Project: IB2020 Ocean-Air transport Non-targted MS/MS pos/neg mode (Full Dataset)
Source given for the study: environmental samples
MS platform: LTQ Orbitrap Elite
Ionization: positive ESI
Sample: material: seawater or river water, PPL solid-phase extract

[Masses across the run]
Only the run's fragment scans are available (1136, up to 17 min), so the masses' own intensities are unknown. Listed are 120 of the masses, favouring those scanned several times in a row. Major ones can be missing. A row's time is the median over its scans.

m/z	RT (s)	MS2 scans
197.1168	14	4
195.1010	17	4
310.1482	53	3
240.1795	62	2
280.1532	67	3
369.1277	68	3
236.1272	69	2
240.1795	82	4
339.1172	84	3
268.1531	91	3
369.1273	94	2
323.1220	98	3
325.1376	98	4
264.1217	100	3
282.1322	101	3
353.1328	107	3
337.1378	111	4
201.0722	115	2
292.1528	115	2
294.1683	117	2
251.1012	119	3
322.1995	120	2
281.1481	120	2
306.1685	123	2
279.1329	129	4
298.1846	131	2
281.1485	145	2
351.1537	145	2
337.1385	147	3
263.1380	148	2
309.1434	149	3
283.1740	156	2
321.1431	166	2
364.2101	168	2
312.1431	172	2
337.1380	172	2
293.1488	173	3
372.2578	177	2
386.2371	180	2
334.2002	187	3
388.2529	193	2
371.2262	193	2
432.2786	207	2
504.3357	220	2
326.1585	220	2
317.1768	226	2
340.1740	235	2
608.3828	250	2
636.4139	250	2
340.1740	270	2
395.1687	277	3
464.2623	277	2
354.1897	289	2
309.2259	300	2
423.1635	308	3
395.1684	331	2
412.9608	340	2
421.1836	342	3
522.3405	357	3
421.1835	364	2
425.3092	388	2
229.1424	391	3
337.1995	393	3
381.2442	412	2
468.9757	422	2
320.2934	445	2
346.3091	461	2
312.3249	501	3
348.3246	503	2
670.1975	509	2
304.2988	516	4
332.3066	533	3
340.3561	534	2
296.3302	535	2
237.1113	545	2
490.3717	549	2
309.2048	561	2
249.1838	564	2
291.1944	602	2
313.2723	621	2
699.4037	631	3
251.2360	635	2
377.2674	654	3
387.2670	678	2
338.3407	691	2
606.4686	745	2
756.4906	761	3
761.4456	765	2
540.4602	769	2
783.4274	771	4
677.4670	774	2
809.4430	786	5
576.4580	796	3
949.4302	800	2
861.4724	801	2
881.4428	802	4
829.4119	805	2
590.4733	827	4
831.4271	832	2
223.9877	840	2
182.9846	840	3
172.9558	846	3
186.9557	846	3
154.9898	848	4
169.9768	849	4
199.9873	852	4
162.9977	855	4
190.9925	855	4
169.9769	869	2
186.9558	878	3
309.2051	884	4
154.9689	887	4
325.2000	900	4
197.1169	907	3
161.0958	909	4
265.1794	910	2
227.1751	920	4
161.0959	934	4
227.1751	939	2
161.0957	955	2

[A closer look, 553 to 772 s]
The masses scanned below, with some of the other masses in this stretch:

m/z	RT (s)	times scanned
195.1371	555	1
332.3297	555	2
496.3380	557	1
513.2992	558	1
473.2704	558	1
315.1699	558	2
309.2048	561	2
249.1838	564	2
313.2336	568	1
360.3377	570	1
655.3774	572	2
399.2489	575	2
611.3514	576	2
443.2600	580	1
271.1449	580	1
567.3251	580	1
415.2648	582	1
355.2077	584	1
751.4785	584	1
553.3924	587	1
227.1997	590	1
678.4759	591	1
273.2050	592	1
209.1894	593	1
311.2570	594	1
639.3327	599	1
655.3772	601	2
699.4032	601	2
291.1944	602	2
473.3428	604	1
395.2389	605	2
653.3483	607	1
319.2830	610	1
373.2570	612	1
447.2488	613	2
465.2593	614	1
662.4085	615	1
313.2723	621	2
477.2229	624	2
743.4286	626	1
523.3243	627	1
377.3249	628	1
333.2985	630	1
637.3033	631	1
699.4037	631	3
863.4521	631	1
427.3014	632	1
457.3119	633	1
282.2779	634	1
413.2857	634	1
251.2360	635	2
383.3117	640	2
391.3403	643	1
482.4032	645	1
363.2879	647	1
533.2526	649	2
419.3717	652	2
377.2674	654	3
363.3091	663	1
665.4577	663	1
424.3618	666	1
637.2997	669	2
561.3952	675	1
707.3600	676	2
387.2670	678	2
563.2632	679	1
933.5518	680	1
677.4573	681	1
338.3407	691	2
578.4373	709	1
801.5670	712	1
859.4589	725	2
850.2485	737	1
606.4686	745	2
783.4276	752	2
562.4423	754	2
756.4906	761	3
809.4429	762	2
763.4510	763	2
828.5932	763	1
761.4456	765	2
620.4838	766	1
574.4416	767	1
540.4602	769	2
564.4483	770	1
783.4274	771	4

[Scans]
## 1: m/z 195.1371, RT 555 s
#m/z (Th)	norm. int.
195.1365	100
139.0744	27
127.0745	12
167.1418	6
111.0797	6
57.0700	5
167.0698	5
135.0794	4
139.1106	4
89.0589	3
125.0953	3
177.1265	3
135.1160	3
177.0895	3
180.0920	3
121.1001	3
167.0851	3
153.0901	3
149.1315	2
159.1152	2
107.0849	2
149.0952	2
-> C12H19O2+; most likely C12H18O2 as [M+H]+. No structure assigned.
Fragment ions: 57.0700: C4H9+ | 107.0849: C8H11+ | 111.0797: C7H11O+ | 121.1001: C9H13+ | 125.0953: C8H13O+ | 127.0745: C7H11O2+ | 135.0794: C9H11O+ | 135.1160: C10H15+ | 139.0744: C8H11O2+ | 139.1106: C9H15O+ | 149.0952: C10H13O+ | 149.1315: C11H17+ | 153.0901: C9H13O2+ | 159.1152: C12H15+ | 167.1418: C11H19O+ | 177.1265: C12H17O+ | 195.1365: C12H19O2+ precursor
Possible structures for C12H18O2 [M+H]+ (probability): CC(C)=CCC1(C)C(=O)CCCC1=O (in silico), p=0.08 | 2-tert-butyl-6-hydroxy-4,4-dimethylcyclohexa-2,5-dien-1-one, CC1(C)C=C(O)C(=O)C(C(C)(C)C)=C1, p=0.04 | something else, p=0.88

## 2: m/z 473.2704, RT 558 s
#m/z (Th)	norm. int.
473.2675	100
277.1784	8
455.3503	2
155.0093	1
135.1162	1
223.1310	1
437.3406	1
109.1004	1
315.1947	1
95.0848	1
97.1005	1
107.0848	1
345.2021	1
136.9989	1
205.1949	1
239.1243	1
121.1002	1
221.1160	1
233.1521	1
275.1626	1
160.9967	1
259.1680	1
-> Small ions: 135.1162 C10H15+, 121.1002 C9H13+, 109.1004 C8H13+, 107.0848 C8H11+, 97.1005 C7H13+, 95.0848 C7H11+.

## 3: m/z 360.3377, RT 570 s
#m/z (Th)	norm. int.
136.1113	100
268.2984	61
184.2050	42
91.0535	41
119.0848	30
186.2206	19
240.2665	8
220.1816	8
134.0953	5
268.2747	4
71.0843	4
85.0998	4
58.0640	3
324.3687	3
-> Small ions: 136.1113 C9H14N+, 119.0848 C9H11+, 91.0535 C7H7+. Often a marker: 91.0535 (benzyl or tropylium); isomers are possible. Ranked ion formulas (unconfirmed): C22H47ClN+, score 0.09.

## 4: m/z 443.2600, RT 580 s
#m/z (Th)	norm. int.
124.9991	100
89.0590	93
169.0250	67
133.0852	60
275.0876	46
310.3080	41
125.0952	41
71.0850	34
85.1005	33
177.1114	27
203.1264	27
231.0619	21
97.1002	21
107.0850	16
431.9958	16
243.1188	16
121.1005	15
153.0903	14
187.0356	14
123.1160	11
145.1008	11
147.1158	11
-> Small ions: 153.0903 C9H13O2+, 147.1158 C11H15+, 133.0852 C6H13O3+, 125.0952 C8H13O+, 123.1160 C9H15+, 121.1005 C9H13+, 107.0850 C8H11+, 97.1002 C7H13+, 89.0590 C4H9O2+, 85.1005 C6H13+, 71.0850 C5H11+. Often a marker: 133.0852 (polyethylene glycol unit), 89.0590 (polyethylene glycol unit); isomers are possible. Ranked ion formulas (unconfirmed): C21H40NaO8+, score 0.09.

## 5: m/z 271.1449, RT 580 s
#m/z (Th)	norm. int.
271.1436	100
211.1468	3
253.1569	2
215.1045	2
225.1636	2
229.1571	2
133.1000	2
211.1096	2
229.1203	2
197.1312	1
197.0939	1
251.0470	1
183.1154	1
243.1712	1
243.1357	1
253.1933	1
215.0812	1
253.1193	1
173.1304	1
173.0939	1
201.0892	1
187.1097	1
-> Probably not a sample metabolite as such: calcium adduct ion, CaC12H25NO3+.

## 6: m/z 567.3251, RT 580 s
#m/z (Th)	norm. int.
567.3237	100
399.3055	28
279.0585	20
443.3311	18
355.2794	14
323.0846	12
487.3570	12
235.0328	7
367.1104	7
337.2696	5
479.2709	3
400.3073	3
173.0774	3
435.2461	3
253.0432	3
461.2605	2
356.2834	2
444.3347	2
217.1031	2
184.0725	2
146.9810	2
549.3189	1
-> C25H53NaO10P+; most likely C25H53O10P as [M+Na]+. No structure assigned. Class: Organic phosphoric acids and derivatives. This ion alone may not settle the call.
Fragment ions: 146.9810: C2H5NaO4P+ | 173.0774: C6H14NaO4+ | 217.1031: C8H18NaO5+ | 235.0328: C6H13NaO6P+ | 253.0432: C6H15NaO7P+ | 279.0585: C8H17NaO7P+ | 323.0846: C10H21NaO8P+ | 337.2696: C19H38NaO3+ | 355.2794: C19H40NaO4+ | 367.1104: C12H25NaO9P+ | 399.3055: C21H44NaO5+ | 435.2461: C19H41NaO7P+ | 443.3311: C23H48NaO6+ | 461.2605: C21H43NaO7P+ | 479.2709: C21H45NaO8P+ | 487.3570: C25H52NaO7+ | 567.3237: C25H53NaO10P+ precursor

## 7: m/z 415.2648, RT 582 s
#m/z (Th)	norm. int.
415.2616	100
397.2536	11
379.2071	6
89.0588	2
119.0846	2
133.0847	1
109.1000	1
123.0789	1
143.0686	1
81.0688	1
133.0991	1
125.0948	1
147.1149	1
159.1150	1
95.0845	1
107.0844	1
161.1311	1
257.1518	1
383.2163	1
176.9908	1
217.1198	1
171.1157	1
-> Precursor loses H2O to 397.2536. Small ions: 171.1157 C13H15+, 161.1311 C12H17+, 133.0847 C6H13O3+, 125.0948 C8H13O+, 119.0846 C9H11+, 109.1000 C8H13+, 107.0844 C8H11+, 95.0845 C7H11+, 89.0588 C4H9O2+. Often a marker: 89.0588 (polyethylene glycol unit); isomers are possible.

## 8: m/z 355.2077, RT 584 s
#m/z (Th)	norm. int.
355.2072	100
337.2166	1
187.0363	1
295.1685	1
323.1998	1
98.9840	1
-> Ion formula probably C17H32NaO6+. This ion alone may not settle the call.

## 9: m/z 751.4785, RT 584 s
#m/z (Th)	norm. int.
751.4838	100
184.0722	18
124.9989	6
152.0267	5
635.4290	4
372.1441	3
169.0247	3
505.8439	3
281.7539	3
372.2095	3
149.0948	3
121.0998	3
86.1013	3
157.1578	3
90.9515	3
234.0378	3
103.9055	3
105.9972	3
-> Small ions: 157.1578 C10H21O+, 149.0948 C10H13O+.

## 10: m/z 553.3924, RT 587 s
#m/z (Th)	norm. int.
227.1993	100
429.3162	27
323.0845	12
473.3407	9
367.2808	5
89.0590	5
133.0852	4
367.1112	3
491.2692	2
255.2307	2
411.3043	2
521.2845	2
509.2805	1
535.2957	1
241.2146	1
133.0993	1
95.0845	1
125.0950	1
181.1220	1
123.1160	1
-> C28H57O10+; most likely C28H56O10 as [M+H]+. No structure assigned. A better scan would help confirm this.
Fragment ions: 89.0590: C4H9O2+ | 227.1993: C14H27O2+
Possible structures for C28H56O10 [M+H]+ (probability): CCCCCCCCCCCC(=O)OCCOCCOCCOCCOCCOCCOCCOCCO, p=0.27 | something else, p=0.73

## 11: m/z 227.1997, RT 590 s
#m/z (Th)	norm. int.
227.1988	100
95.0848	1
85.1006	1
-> Composition C14H27O2+; not identified further. A better scan would help confirm this.
Fragment ions: 85.1006: C6H13+ | 95.0848: C7H11+ | 227.1988: C14H27O2+ precursor

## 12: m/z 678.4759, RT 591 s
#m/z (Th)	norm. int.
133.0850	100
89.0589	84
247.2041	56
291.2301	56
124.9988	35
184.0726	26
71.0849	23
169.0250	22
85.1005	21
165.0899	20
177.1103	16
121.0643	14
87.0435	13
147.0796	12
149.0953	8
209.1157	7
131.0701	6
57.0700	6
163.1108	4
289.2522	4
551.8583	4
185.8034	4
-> C35H68NO11+; most likely C35H64O11 as [M+NH4]+. No structure assigned. Class: Phenol ethers.
Fragment ions: 57.0700: C4H9+ | 71.0849: C5H11+ | 85.1005: C6H13+ | 87.0435: C4H7O2+ | 89.0589: C4H9O2+ | 121.0643: C8H9O+ | 131.0701: C6H11O3+ | 133.0850: C6H13O3+ | 147.0796: C10H11O+ | 149.0953: C10H13O+ | 163.1108: C11H15O+ | 165.0899: C10H13O2+ | 177.1103: C8H17O4+ | 209.1157: C12H17O3+ | 247.2041: C17H27O+ | 291.2301: C19H31O2+
Possible structures for C35H64O11 [M+NH4]+ (probability): CCCCCCCCCc1ccc(OCCOCCOCCOCCOCCOCCOCCOCCOCCOCCO)cc1, p=0.29 | CCCCCCC(C)(C)c1ccc(OCCOCCOCCOCCOCCOCCOCCOCCOCCOCCO)cc1, p=0.14 | CC(C)C(C)CC(C)(C)c1ccc(OCCOCCOCCOCCOCCOCCOCCOCCOCCOCCO)cc1, p=0.06 | CC(C)CCCCCCc1ccc(OCCOCCOCCOCCOCCOCCOCCOCCOCCOCCO)cc1, p=0.03 | something else, p=0.48

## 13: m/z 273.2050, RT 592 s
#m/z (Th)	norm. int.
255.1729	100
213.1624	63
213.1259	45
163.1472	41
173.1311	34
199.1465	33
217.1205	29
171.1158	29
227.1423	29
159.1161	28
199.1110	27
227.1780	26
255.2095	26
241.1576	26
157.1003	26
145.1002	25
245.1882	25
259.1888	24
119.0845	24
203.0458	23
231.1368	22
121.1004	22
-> Composition C15H29O4+; not identified further. A better scan would help confirm this.

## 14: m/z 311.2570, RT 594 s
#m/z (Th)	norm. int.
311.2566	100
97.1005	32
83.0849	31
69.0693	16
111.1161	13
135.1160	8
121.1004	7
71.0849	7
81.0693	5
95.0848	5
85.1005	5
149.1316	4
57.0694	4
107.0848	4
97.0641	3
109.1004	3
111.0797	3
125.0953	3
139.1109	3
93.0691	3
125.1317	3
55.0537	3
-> C19H35O3+; most likely C19H36O4 as [M+H-H2O]+. No structure assigned. Class: Glycerolipids.
Fragment ions: 55.0537: C4H7+ | 57.0694: C4H9+ | 69.0693: C5H9+ | 71.0849: C5H11+ | 81.0693: C6H9+ | 83.0849: C6H11+ | 85.1005: C6H13+ | 93.0691: C7H9+ | 95.0848: C7H11+ | 97.0641: C6H9O+ | 97.1005: C7H13+ | 107.0848: C8H11+ | 109.1004: C8H13+ | 111.0797: C7H11O+ | 111.1161: C8H15+ | 121.1004: C9H13+ | 125.0953: C8H13O+ | 125.1317: C9H17+ | 135.1160: C10H15+ | 139.1109: C9H15O+ | 149.1316: C11H17+ | 311.2566: C19H35O3+ precursor

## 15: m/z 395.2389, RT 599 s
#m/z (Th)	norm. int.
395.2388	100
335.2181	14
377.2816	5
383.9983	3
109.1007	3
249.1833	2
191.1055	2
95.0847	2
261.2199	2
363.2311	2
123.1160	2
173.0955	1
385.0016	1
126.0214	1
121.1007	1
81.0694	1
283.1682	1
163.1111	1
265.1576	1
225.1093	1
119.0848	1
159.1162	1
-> Ion formula probably C20H36NaO6+.

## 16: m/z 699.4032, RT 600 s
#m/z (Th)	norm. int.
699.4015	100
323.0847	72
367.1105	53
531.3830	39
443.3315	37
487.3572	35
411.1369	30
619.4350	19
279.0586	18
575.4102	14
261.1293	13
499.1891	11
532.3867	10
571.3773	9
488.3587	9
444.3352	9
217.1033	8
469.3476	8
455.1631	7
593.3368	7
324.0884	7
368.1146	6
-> Ion formula probably C31H65NaO13P+. A better scan would help confirm this.
Fragment ions: 217.1033: C8H18NaO5+ | 261.1293: C10H22NaO6+ | 279.0586: C8H17NaO7P+ | 323.0847: C10H21NaO8P+ | 367.1105: C12H25NaO9P+ | 411.1369: C14H29NaO10P+ | 443.3315: C23H48NaO6+ | 455.1631: C16H33NaO11P+ | 469.3476: C25H50NaO6+ | 487.3572: C25H52NaO7+ | 499.1891: C18H37NaO12P+ | 531.3830: C27H56NaO8+ | 575.4102: C29H60NaO9+ | 593.3368: C27H55NaO10P+ | 619.4350: C31H64NaO10+ | 699.4015: C31H65NaO13P+ precursor
Possible structures for C31H65O13P [M+Na]+ (probability): CCCCCCCCCCCCCOCCOCCOCCOCCOCCOCCOCCOCCOCCOP(=O)(O)O, p=0.34 | something else, p=0.66

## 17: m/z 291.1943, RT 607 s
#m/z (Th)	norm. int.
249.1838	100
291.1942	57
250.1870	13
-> Composition C18H27O3+; not identified further. A better scan would help confirm this.
Fragment ions: 249.1838: C16H25O2+ | 291.1942: C18H27O3+ precursor

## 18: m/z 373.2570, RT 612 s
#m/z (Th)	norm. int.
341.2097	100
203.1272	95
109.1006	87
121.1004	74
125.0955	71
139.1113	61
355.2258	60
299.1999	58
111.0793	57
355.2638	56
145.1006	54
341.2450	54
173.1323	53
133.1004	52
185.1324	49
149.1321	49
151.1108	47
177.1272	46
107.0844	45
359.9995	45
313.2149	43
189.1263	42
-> Ion formula probably C20H37O6+.
Fragment ions: 107.0844: C8H11+ | 109.1006: C8H13+ | 111.0793: C7H11O+ | 121.1004: C9H13+ | 125.0955: C8H13O+ | 133.1004: C10H13+ | 139.1113: C9H15O+ | 145.1006: C11H13+ | 149.1321: C11H17+ | 151.1108: C10H15O+ | 189.1263: C13H17O+ | 203.1272: C10H19O4+

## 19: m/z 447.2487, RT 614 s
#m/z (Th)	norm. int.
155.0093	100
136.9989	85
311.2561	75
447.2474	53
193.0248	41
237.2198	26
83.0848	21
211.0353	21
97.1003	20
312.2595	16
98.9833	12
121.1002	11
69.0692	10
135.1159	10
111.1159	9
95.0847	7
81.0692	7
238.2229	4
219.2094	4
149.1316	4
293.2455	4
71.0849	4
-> Ion formula probably C22H40O7P+. A better scan would help confirm this.
Fragment ions: 69.0692: C5H9+ | 81.0692: C6H9+ | 83.0848: C6H11+ | 95.0847: C7H11+ | 97.1003: C7H13+ | 98.9833: H4O4P+ | 111.1159: C8H15+ | 121.1002: C9H13+ | 135.1159: C10H15+ | 136.9989: C3H6O4P+ | 155.0093: C3H8O5P+ | 193.0248: C6H10O5P+ | 211.0353: C6H12O6P+ | 219.2094: C16H27+ | 237.2198: C16H29O+ | 311.2561: C19H35O3+ | 447.2474: C22H40O7P+ precursor

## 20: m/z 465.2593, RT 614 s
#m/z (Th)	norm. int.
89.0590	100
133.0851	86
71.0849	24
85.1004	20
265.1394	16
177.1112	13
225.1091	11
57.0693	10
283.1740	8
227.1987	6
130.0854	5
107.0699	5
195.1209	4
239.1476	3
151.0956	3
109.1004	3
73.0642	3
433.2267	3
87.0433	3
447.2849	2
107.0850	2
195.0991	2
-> Ion formula probably C22H42O8P+. This ion alone may not settle the call.
Fragment ions: 57.0693: C4H9+ | 71.0849: C5H11+ | 85.1004: C6H13+ | 89.0590: C4H9O2+ | 107.0699: C4H11O3+ | 133.0851: C6H13O3+ | 177.1112: C8H17O4+ | 227.1987: C14H27O2+

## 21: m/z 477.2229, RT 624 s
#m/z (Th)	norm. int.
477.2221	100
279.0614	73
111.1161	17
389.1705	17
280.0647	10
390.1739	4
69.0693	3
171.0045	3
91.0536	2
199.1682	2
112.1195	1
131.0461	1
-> Tentatively CC(C)C(=O)OCC(C)(C)C(OC(=O)c1ccccc1C(=O)OCc1ccccc1)C(C)C or a related isomer (C27H34O6, [M+Na]+). Class: Benzene and substituted derivatives.
Fragment ions: 69.0693: C5H9+ | 111.1161: C8H15+ | 279.0614: C15H12NaO4+ | 389.1705: C23H26NaO4+ | 477.2221: C27H34NaO6+ precursor

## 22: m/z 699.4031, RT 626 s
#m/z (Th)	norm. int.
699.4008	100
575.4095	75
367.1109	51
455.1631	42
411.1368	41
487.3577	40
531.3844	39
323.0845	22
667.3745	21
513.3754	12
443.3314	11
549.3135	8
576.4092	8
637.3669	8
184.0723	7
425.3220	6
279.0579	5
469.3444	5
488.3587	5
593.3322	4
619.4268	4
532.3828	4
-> Ion formula probably C31H65NaO13P+. A better scan would help confirm this.
Fragment ions: 279.0579: C8H17NaO7P+ | 323.0845: C10H21NaO8P+ | 367.1109: C12H25NaO9P+ | 411.1368: C14H29NaO10P+ | 425.3220: C23H46NaO5+ | 443.3314: C23H48NaO6+ | 455.1631: C16H33NaO11P+ | 487.3577: C25H52NaO7+ | 513.3754: C29H53O7+ | 549.3135: C25H51NaO9P+ | 575.4095: C29H60NaO9+ | 667.3745: C30H61NaO12P+ | 699.4008: C31H65NaO13P+ precursor
Possible structures for C31H65O13P [M+Na]+ (probability): CCCCCCCCCCCCCOCCOCCOCCOCCOCCOCCOCCOCCOCCOP(=O)(O)O, p=0.34 | something else, p=0.66

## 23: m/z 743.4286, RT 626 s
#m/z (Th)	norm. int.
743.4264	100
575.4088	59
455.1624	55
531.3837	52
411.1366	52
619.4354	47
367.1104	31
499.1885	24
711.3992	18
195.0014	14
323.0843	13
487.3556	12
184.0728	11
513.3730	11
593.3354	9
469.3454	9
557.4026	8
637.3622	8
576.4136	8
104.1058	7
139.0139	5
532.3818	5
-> Precursor loses CH4O to 711.3992. Small ions: 104.1058 C5H14NO+.

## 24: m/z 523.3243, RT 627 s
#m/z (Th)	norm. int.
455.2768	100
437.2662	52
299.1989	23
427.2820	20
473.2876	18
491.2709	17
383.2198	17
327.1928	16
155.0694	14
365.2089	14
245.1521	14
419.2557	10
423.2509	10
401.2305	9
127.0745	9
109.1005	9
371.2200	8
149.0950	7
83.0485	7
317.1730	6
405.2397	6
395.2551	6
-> C29H47O8+; most likely C29H46O8 as [M+H]+. No structure assigned.
Fragment ions: 83.0485: C5H7O+ | 109.1005: C8H13+ | 127.0745: C7H11O2+ | 149.0950: C10H13O+ | 155.0694: C8H11O3+ | 245.1521: C16H21O2+ | 299.1989: C20H27O2+ | 317.1730: C19H25O4+ | 395.2551: C26H35O3+ | 405.2397: C27H33O3+ | 419.2557: C28H35O3+ | 423.2509: C27H35O4+ | 427.2820: C27H39O4+ | 437.2662: C28H37O4+ | 455.2768: C28H39O5+ | 473.2876: C28H41O6+

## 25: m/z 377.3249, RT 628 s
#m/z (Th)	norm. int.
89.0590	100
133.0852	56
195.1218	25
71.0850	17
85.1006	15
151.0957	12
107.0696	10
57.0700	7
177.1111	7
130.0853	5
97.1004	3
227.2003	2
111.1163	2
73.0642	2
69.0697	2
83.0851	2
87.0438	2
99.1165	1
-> Tentatively 2-[2-[2-(2-tridecoxyethoxy)ethoxy]ethoxy]ethanol, CCCCCCCCCCCCCOCCOCCOCCOCCO or a related isomer (C21H44O5, [M+H]+). Class: Organooxygen compounds.
Fragment ions: 57.0700: C4H9+ | 71.0850: C5H11+ | 85.1006: C6H13+ | 107.0696: C4H11O3+ | 151.0957: C6H15O4+ | 195.1218: C8H19O5+

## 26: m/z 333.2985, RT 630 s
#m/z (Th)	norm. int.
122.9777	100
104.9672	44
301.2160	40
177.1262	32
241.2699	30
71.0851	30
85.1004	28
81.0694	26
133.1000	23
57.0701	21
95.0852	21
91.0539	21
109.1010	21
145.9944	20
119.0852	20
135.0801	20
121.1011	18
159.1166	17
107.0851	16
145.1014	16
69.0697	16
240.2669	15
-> Ion formula probably C19H41O4+. A better scan would help confirm this.

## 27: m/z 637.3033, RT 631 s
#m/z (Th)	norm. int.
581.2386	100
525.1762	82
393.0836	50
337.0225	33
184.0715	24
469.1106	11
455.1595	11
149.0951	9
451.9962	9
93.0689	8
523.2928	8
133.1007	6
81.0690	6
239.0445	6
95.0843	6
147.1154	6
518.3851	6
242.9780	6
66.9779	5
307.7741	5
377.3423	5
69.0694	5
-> [M+H]+ of C33H50O8P2; best candidate, uncertain: CC(C)(C)c1ccc(OP2(=O)OCC3(CO2)COP(=O)(Oc2ccc(C(C)(C)C)cc2C(C)(C)C)OC3)c(C(C)(C)C)c1. A better scan would help confirm this.
Fragment ions: 69.0694: C5H9+ | 81.0690: C6H9+ | 93.0689: C7H9+ | 95.0843: C7H11+ | 133.1007: C10H13+ | 147.1154: C11H15+ | 149.0951: C10H13O+ | 239.0445: C11H12O4P+ | 393.0836: C15H23O8P2+ | 523.2928: C32H44O4P+ | 525.1762: C25H35O8P2+ | 581.2386: C29H43O8P2+
Possible structures for C33H50O8P2 [M+H]+ (probability): CC(C)(C)c1ccc(OP2(=O)OCC3(CO2)COP(=O)(Oc2ccc(C(C)(C)C)cc2C(C)(C)C)OC3)c(C(C)(C)C)c1, p=0.60 | something else, p=0.40

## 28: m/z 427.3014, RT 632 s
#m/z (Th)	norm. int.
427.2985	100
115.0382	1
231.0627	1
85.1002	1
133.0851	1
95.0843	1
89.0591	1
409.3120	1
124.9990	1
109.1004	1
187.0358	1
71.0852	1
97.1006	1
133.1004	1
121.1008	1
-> Tentatively 2-hexadecoxy-6-(hydroxymethyl)oxane-3,4,5-triol, CCCCCCCCCCCCCCCCOC1OC(CO)C(O)C(O)C1O or a related isomer (C22H44O6, [M+Na]+). A better scan would help confirm this.
Fragment ions: 71.0852: C5H11+ | 85.1002: C6H13+ | 95.0843: C7H11+ | 97.1006: C7H13+ | 109.1004: C8H13+ | 115.0382: C5H7O3+ | 121.1008: C9H13+ | 133.1004: C10H13+ | 427.2985: C22H44NaO6+ precursor

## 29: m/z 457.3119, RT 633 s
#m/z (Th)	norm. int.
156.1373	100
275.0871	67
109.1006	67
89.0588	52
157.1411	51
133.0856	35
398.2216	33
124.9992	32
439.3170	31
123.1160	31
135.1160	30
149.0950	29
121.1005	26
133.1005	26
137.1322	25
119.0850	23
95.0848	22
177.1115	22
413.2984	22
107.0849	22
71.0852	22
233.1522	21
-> Composition C23H46NaO7+; not identified further. Class: Carboxylic acids and derivatives. This ion alone may not settle the call.
Fragment ions: 71.0852: C5H11+ | 89.0588: C4H9O2+ | 95.0848: C7H11+ | 107.0849: C8H11+ | 109.1006: C8H13+ | 119.0850: C9H11+ | 121.1005: C9H13+ | 123.1160: C9H15+ | 133.0856: C6H13O3+ | 133.1005: C10H13+ | 135.1160: C10H15+ | 137.1322: C10H17+ | 149.0950: C10H13O+ | 177.1115: C8H17O4+ | 233.1522: C15H21O2+

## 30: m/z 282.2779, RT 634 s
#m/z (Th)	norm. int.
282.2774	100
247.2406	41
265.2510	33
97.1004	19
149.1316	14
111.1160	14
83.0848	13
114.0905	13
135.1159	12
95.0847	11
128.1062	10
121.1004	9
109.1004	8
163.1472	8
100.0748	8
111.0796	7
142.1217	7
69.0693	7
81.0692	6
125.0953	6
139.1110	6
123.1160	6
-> Tentatively the lipid FA 18:1 amide (C18H35NO, [M+H]+).
Fragment ions: 69.0693: C5H9+ | 81.0692: C6H9+ | 83.0848: C6H11+ | 95.0847: C7H11+ | 97.1004: C7H13+ | 100.0748: C5H10NO+ | 109.1004: C8H13+ | 111.0796: C7H11O+ | 111.1160: C8H15+ | 114.0905: C6H12NO+ | 121.1004: C9H13+ | 123.1160: C9H15+ | 125.0953: C8H13O+ | 128.1062: C7H14NO+ | 135.1159: C10H15+ | 139.1110: C9H15O+ | 142.1217: C8H16NO+ | 149.1316: C11H17+ | 247.2406: C18H31+ | 265.2510: C18H33O+ | 282.2774: C18H36NO+ precursor

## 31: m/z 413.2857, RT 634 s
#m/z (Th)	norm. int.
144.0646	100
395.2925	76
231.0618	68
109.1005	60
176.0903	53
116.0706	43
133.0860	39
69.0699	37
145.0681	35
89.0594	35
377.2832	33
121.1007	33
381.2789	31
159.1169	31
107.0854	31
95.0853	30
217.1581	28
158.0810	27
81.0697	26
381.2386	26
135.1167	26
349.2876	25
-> Small ions: 144.0646 C6H10NO3+, 121.1007 C9H13+, 109.1005 C8H13+, 95.0853 C7H11+, 89.0594 C4H9O2+, 81.0697 C6H9+, 69.0699 C5H9+. Often a marker: 89.0594 (polyethylene glycol unit); isomers are possible.

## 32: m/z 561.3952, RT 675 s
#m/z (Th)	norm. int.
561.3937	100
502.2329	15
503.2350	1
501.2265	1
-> Composition C28H58NaO9+; not identified further. This ion alone may not settle the call.

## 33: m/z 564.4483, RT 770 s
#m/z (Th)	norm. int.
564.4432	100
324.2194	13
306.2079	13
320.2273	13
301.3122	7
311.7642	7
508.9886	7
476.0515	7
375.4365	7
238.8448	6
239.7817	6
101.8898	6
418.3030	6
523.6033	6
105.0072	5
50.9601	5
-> Ion formula probably C32H61NNaO5+. The selected precursor is its M+2 isotope peak.

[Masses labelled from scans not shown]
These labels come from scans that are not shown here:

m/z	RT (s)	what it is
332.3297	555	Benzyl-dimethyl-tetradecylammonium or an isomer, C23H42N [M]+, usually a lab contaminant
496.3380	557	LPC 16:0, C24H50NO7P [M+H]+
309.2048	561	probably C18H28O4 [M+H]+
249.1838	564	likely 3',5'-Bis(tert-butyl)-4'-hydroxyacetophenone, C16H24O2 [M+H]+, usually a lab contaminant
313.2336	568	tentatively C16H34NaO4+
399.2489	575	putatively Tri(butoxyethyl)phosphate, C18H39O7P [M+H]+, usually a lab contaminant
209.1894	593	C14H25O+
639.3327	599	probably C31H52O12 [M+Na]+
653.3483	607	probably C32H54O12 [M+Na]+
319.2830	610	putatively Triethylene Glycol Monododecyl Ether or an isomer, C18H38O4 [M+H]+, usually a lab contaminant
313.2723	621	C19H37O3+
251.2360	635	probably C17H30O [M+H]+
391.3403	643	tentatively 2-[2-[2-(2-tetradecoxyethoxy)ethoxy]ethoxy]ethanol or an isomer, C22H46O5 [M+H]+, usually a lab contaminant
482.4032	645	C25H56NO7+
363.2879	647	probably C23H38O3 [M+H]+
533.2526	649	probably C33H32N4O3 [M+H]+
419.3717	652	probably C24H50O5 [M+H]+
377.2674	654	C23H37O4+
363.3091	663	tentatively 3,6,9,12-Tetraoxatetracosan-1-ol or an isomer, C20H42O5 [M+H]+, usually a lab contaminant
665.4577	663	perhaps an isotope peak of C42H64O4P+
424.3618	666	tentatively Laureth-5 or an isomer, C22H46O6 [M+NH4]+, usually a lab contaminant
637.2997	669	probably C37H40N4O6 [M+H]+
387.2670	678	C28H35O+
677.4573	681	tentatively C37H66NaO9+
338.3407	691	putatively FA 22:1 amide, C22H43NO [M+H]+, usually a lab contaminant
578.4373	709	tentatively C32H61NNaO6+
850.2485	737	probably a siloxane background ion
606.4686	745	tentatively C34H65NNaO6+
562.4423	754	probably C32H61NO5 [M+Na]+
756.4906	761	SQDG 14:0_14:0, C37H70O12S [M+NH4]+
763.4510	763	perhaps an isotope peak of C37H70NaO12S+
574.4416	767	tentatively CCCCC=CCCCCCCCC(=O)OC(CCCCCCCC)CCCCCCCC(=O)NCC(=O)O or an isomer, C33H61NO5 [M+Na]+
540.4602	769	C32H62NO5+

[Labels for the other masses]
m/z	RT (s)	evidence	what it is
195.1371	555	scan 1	probably C12H18O2 [M+H]+
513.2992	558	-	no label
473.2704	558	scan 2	no label
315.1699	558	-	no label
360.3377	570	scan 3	no label
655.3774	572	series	probably a PEG-type polymer or detergent, one of a series 44.026 Da apart in neutral mass
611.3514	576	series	probably a PEG-type polymer or detergent, one of a series 44.026 Da apart in neutral mass
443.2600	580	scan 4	no label
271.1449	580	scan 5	probably a calcium adduct ion
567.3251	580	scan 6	probably C25H53O10P [M+Na]+, in a PEG-type series, so probably a contaminant
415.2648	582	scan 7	no label
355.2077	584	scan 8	tentatively C17H32NaO6+
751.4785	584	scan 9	no label
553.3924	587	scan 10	probably C28H56O10 [M+H]+
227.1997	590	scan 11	probably C14H27O2+
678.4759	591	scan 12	probably C35H64O11 [M+NH4]+
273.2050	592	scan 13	probably C15H29O4+
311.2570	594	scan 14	probably C19H36O4 [M+H-H2O]+
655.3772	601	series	probably a PEG-type polymer or detergent, one of a series 44.026 Da apart in neutral mass
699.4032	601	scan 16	tentatively C31H65NaO13P+, in a PEG-type series, so probably a contaminant
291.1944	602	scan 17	probably C18H27O3+
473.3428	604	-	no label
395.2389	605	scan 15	tentatively C20H36NaO6+
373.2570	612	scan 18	tentatively C20H37O6+
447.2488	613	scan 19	tentatively C22H40O7P+
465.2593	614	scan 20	tentatively C22H42O8P+
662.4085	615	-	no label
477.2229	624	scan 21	tentatively CC(C)C(=O)OCC(C)(C)C(OC(=O)c1ccccc1C(=O)OCc1ccccc1)C(C)C or an isomer, C27H34O6 [M+Na]+, usually a lab contaminant
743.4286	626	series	probably a PEG-type polymer or detergent, one of a series 44.026 Da apart in neutral mass
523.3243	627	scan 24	probably C29H46O8 [M+H]+
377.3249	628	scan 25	tentatively 2-[2-[2-(2-tridecoxyethoxy)ethoxy]ethoxy]ethanol or an isomer, C21H44O5 [M+H]+, usually a lab contaminant
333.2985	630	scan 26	tentatively C19H41O4+
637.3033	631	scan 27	tentatively CC(C)(C)c1ccc(OP2(=O)OCC3(CO2)COP(=O)(Oc2ccc(C(C)(C)C)cc2C(C)(C)C)OC3)c(C(C)(C)C)c1, C33H50O8P2 [M+H]+, usually a lab contaminant
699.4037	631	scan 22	tentatively C31H65NaO13P+, in a PEG-type series, so probably a contaminant
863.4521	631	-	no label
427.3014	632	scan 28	tentatively 2-hexadecoxy-6-(hydroxymethyl)oxane-3,4,5-triol or an isomer, C22H44O6 [M+Na]+
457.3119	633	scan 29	probably C23H46NaO7+
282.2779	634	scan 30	tentatively FA 18:1 amide, C18H35NO [M+H]+, usually a lab contaminant
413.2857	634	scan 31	no label
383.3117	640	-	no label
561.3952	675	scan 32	probably C28H58NaO9+
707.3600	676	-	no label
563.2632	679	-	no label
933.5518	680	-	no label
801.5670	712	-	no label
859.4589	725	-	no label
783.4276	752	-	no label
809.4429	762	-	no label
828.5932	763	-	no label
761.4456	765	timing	probably [M+Na]+ of the molecule that gives 756.4906 (SQDG 14:0_14:0)
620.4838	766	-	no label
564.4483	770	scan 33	perhaps an isotope peak of C32H61NNaO5+
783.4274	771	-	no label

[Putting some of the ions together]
- At 761 s, 2 masses probably come from one molecule, SQDG 14:0_14:0 (C37H70O12S): 756.4906 [M+NH4]+ and 761.4456 [M+Na]+.